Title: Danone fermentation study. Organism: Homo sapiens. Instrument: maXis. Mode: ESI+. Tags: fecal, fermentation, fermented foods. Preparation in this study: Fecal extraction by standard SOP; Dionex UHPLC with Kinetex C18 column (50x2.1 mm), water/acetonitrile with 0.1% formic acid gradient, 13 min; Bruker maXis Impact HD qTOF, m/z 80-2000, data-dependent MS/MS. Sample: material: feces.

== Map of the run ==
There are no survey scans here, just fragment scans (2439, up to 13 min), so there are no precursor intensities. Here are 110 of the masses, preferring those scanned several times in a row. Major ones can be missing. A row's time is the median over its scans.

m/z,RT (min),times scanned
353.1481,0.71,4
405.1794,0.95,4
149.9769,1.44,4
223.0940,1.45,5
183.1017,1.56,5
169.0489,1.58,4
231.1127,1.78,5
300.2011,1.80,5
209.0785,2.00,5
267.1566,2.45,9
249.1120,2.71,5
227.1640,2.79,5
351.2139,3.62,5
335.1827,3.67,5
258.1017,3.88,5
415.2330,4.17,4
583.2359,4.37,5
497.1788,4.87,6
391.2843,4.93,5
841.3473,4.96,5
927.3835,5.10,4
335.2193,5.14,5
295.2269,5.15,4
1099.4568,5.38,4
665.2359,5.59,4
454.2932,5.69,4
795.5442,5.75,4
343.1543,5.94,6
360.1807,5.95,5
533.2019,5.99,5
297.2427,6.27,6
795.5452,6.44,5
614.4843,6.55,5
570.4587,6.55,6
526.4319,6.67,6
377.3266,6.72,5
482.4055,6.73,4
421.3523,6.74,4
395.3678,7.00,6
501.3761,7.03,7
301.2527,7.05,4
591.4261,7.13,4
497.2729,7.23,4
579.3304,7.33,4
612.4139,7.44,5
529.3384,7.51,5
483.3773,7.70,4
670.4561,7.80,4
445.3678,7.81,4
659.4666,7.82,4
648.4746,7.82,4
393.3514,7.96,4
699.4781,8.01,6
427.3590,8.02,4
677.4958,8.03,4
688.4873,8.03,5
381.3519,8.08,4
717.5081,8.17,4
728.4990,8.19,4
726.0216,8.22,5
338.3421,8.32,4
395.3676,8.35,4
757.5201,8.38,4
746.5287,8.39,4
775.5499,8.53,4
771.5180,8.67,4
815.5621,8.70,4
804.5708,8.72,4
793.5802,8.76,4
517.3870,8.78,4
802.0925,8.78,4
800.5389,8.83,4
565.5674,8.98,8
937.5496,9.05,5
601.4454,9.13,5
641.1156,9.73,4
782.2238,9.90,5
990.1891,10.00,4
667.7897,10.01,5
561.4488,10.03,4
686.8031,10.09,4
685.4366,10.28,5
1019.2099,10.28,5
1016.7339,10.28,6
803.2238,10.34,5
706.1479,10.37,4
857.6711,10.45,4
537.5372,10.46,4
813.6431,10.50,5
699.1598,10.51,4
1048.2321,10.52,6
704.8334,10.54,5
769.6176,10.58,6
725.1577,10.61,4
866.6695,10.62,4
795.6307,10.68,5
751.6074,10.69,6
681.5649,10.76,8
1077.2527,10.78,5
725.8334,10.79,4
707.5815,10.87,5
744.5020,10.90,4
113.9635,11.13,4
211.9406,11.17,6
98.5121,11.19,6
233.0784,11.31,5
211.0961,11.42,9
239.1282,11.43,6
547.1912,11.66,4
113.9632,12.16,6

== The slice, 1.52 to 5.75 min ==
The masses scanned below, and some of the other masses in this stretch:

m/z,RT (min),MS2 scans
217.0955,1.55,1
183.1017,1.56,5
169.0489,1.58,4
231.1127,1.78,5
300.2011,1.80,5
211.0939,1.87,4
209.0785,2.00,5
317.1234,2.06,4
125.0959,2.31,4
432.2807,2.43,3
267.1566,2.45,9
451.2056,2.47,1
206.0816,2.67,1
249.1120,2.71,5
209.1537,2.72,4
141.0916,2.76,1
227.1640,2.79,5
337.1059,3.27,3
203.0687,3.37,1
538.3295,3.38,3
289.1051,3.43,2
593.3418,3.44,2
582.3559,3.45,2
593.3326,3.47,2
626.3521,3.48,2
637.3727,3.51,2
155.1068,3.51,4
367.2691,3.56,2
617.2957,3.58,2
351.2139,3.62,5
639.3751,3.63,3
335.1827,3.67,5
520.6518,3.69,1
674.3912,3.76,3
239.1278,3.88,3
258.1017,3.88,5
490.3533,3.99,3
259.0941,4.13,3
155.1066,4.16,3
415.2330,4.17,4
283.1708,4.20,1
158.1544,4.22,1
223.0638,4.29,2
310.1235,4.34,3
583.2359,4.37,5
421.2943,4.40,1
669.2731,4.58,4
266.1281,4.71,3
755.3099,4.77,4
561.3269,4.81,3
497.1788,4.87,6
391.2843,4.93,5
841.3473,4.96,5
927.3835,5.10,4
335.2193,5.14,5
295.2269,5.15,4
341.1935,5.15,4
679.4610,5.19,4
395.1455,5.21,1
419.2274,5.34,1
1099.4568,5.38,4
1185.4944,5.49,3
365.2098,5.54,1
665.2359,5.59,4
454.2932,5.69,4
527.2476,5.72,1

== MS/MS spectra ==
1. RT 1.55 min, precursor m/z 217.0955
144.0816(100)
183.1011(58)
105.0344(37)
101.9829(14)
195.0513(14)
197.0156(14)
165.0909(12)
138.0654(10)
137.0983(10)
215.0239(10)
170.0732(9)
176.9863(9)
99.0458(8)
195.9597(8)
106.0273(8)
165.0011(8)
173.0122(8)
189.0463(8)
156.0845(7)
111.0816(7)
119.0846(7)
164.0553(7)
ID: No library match. Formula: undetermined. Fragments with one fitting formula: 119.0846 C9H11+.

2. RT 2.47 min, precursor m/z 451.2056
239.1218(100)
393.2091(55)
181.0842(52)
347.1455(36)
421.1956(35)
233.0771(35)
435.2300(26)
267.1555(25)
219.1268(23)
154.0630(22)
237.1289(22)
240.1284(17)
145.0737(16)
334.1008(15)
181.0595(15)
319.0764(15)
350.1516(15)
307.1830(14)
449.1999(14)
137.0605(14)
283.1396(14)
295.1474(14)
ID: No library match. Formula: undetermined. Neutral losses: CH2O to 421.1956. Fragments with one fitting formula: 137.0605 C8H9O2+.

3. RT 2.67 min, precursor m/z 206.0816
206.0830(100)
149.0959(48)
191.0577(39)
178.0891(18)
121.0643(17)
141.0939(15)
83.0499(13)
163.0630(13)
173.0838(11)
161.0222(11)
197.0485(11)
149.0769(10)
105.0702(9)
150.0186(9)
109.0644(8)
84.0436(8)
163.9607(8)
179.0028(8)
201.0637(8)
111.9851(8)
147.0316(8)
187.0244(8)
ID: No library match. Formula: undetermined. Neutral losses: C4H8 to 150.0186. Fragments with one fitting formula: 105.0702 C8H9+, 84.0436 C4H6NO+, 83.0499 C5H7O+.

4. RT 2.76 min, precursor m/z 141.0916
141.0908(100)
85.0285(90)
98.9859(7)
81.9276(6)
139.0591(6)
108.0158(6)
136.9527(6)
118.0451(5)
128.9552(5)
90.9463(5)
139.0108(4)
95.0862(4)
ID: Ion formula C8H13O2+; adduct and structure open. A better scan would help confirm this. (p = 0.98).
Chance of each structure for C8H12O2 [M+H]+: 2,3,6-trimethyl-2,3-dihydropyran-4-one, CC1=CC(=O)C(C)C(C)O1, p=0.17; Hepialone, CCC1CC(=O)C=C(C)O1, p=0.08; 2,2,6-trimethyl-3H-pyran-4-one, CC1=CC(=O)CC(C)(C)O1, p=0.05; 2-ethyl-5-methyl-2,3-dihydropyran-4-one, CCC1CC(=O)C(C)=CO1, p=0.04; not listed, p=0.66

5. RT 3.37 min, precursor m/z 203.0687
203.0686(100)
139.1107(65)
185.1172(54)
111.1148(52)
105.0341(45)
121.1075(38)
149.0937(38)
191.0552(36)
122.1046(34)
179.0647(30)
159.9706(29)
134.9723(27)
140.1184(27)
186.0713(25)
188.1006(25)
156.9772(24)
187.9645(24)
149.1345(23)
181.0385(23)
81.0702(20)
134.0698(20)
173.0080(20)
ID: Ion formula probably C10H12NaO3+. Another ion of the same compound would help confirm this.

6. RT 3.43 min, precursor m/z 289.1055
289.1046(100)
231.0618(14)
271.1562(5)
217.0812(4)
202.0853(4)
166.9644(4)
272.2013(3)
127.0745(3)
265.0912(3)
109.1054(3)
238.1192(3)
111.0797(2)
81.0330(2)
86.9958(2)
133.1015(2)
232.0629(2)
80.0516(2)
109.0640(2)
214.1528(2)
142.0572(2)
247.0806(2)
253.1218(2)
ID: Ion formula probably C14H18NaO5+. A better scan would help confirm this.

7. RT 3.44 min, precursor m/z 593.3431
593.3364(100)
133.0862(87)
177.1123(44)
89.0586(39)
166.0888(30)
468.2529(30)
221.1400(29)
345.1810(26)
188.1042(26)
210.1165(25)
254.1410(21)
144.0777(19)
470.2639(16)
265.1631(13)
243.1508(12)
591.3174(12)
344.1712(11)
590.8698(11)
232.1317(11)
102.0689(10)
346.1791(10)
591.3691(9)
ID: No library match. Formula: undetermined. Fragments with one fitting formula: 133.0862 C6H13O3+.

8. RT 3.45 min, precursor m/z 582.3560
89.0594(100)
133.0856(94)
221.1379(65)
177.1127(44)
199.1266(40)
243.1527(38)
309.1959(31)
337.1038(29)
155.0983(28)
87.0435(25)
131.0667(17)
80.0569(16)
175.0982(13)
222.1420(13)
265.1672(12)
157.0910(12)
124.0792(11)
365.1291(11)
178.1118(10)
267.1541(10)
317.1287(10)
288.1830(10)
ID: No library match. Formula: undetermined. Fragments with one fitting formula: 89.0594 C4H9O2+, 87.0435 C4H7O2+.

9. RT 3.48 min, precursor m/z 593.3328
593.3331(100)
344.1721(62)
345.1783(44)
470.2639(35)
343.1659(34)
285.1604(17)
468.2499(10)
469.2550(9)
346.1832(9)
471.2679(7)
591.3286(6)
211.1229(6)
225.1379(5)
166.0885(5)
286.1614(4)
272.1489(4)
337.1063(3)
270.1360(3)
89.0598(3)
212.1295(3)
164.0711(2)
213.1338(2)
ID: Fragments: 470.2639 C26H36N3O5+, 345.1783 C14H25N4O6+, 343.1659 C19H23N2O4+, 285.1604 C17H21N2O2+. Likely formula C33H44N4O6 ([M+H]+, ion C33H45N4O6+). (p = 0.83).
Chance of each structure for C33H44N4O6 [M+H]+: CCC1=C(C)C(=O)NC1CC1=NC(=Cc2[nH]c(CC3NC(=O)C(CC)C3C)c(C)c2CCC(=O)O)C(CCC(=O)O)=C1C (in silico), p=0.12; CCC=C(C)C(Cc1[nH]c(C=C2N=C(CC3NC(=O)C(C)=C3CC)C(C)=C2CCC(=O)O)c(CCC(=O)O)c1C)NC=O, p=0.04; not listed, p=0.84

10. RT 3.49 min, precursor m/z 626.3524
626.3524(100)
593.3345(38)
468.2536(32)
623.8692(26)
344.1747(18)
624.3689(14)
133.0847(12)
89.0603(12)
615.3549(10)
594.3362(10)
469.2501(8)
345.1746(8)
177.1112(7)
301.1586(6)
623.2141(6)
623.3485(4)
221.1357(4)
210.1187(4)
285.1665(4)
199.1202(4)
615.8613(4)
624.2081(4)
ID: Ion formula C30H53NNaO11+; adduct and structure open. Another ion of the same compound would help confirm this.

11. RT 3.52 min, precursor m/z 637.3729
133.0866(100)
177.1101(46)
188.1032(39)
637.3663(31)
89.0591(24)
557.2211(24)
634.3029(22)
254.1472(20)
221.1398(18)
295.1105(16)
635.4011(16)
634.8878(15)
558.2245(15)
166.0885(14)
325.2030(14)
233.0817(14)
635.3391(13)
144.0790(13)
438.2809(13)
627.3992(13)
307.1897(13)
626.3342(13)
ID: Ion formula probably C36H54NaO8+. A better scan would help confirm this.

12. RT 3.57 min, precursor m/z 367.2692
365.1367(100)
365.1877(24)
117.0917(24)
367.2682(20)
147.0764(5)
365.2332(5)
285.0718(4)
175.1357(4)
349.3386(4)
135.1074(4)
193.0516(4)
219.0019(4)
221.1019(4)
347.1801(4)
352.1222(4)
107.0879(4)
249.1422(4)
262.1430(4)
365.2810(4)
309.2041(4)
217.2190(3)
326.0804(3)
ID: Ion formula probably C18H39O7+. Much of the strong signal is not assigned to this ion.

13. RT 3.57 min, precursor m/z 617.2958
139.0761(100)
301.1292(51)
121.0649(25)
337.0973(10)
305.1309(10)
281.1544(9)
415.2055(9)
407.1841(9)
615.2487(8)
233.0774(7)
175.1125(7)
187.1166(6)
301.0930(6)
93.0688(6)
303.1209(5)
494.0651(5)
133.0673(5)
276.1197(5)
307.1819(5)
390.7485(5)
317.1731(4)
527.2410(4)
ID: Fragments: 301.1292 C14H21O7+, 139.0761 C8H11O2+, 121.0649 C8H9O+. Ion formula probably C33H45O11+. (p = 0.59)

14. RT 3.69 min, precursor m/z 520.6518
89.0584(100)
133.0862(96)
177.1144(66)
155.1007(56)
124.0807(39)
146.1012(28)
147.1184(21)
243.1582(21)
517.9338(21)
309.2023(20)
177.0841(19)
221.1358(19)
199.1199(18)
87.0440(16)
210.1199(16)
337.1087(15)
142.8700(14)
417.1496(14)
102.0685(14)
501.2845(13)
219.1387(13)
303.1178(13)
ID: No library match. Formula: undetermined. Fragments with one fitting formula: 133.0862 C6H13O3+, 87.0440 C4H7O2+.

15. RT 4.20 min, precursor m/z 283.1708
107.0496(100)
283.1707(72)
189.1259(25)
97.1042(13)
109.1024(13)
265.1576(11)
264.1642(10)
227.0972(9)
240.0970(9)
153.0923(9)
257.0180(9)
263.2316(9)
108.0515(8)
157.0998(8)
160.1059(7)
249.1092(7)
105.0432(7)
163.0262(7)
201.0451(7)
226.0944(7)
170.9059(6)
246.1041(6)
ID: Likely formula C19H22O2 ([M+H]+, ion C19H23O2+). A better scan would help confirm this. (p = 0.73)

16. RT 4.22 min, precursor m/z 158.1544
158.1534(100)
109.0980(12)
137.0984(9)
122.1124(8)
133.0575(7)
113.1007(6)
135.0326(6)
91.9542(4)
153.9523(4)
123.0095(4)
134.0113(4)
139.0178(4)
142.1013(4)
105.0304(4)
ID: Ion formula probably C9H20NO+. A better scan would help confirm this.

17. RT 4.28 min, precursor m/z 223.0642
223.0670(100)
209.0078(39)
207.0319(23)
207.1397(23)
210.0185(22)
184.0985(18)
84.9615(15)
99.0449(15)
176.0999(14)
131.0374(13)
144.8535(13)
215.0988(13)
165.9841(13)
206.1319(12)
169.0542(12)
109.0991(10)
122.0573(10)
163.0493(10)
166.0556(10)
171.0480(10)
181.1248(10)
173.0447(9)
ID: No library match. Formula: undetermined. Fragments with one fitting formula: 99.0449 C5H7O2+.

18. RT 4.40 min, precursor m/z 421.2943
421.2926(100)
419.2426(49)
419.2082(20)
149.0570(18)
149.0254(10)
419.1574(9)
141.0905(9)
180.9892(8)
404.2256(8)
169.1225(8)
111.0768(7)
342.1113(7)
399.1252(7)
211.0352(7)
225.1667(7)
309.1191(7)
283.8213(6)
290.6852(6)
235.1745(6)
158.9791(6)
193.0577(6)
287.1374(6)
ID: Ion formula probably C25H41O5+. A better scan would help confirm this.

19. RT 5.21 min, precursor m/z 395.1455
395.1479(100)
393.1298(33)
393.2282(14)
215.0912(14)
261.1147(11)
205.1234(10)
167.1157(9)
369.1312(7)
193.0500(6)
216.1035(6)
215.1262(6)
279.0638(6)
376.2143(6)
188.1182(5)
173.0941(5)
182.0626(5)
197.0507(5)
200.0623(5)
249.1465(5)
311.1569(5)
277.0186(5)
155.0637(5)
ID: Ion formula probably C21H24NaO6+. A better scan would help confirm this.

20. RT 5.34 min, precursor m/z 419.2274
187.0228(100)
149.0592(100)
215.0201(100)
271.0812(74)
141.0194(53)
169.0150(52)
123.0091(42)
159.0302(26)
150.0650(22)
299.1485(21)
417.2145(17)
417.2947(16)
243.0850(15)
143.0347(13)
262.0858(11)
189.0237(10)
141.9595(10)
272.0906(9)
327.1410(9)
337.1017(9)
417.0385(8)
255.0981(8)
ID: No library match. Formula: undetermined.

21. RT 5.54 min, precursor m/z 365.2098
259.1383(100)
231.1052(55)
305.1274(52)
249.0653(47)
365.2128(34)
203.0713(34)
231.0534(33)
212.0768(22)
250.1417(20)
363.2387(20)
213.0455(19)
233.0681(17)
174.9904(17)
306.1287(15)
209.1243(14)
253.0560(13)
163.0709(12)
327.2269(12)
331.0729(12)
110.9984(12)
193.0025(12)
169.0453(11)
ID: Ion formula probably C22H30NaO3+. Another ion of the same compound would help confirm this.

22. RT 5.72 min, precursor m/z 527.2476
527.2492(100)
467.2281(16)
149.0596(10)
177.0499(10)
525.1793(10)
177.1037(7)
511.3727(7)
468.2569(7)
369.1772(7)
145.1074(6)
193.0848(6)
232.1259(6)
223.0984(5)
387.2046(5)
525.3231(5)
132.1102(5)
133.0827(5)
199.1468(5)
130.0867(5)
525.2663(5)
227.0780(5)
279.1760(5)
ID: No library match. Formula: undetermined. Neutral losses: C2H4O2 to 467.2281. Fragments with one fitting formula: 145.1074 C5H13N4O+, 130.0867 C6H12NO2+.

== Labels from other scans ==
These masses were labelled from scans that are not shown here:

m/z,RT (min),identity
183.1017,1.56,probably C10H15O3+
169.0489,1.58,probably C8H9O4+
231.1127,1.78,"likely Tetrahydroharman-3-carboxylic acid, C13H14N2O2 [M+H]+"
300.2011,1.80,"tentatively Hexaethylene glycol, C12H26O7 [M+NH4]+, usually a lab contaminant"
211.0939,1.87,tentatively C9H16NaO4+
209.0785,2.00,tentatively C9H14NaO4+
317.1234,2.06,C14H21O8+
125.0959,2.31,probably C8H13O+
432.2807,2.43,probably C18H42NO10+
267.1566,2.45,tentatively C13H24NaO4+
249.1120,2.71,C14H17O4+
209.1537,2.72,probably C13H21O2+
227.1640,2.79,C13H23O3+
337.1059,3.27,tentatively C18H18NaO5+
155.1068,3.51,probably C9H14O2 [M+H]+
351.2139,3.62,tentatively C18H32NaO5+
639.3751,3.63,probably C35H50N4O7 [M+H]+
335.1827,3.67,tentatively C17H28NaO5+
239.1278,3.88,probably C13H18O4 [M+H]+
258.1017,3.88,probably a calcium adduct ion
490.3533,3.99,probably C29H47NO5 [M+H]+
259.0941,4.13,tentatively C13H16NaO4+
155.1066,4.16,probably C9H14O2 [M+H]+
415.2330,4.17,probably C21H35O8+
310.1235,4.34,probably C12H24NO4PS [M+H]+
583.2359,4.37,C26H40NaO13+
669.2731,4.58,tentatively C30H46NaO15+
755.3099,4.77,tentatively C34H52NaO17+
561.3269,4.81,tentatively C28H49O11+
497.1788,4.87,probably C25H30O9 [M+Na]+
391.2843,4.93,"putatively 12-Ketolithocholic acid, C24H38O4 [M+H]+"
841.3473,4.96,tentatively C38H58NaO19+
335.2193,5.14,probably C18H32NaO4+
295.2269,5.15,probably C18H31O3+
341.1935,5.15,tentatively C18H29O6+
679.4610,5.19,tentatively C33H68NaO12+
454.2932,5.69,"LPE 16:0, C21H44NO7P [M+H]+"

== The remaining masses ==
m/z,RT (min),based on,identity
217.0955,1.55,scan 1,not assigned
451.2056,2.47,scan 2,not assigned
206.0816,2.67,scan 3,not assigned
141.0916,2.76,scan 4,probably C8H13O2+
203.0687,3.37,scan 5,tentatively C10H12NaO3+
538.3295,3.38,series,"probably an ethoxylated polymer, one of a series with steps of C2H4O"
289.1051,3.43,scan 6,tentatively C14H18NaO5+
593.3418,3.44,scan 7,not assigned
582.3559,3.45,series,"probably an ethoxylated polymer, one of a series with steps of C2H4O"
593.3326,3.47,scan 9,probably C33H44N4O6 [M+H]+
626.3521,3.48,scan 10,probably C30H53NNaO11+
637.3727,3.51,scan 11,tentatively C36H54NaO8+
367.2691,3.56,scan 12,tentatively C18H39O7+ (the spectrum may be mixed)
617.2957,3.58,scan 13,tentatively C33H45O11+
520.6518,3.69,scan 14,not assigned
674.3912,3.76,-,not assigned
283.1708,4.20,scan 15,probably C19H22O2 [M+H]+
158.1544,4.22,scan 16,tentatively C9H20NO+
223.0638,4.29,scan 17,not assigned
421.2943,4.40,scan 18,tentatively C25H41O5+
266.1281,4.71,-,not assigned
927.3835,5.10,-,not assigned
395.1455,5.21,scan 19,tentatively C21H24NaO6+
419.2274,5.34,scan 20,not assigned
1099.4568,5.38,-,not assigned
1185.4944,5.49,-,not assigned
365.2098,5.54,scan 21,tentatively C22H30NaO3+
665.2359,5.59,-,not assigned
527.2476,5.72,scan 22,not assigned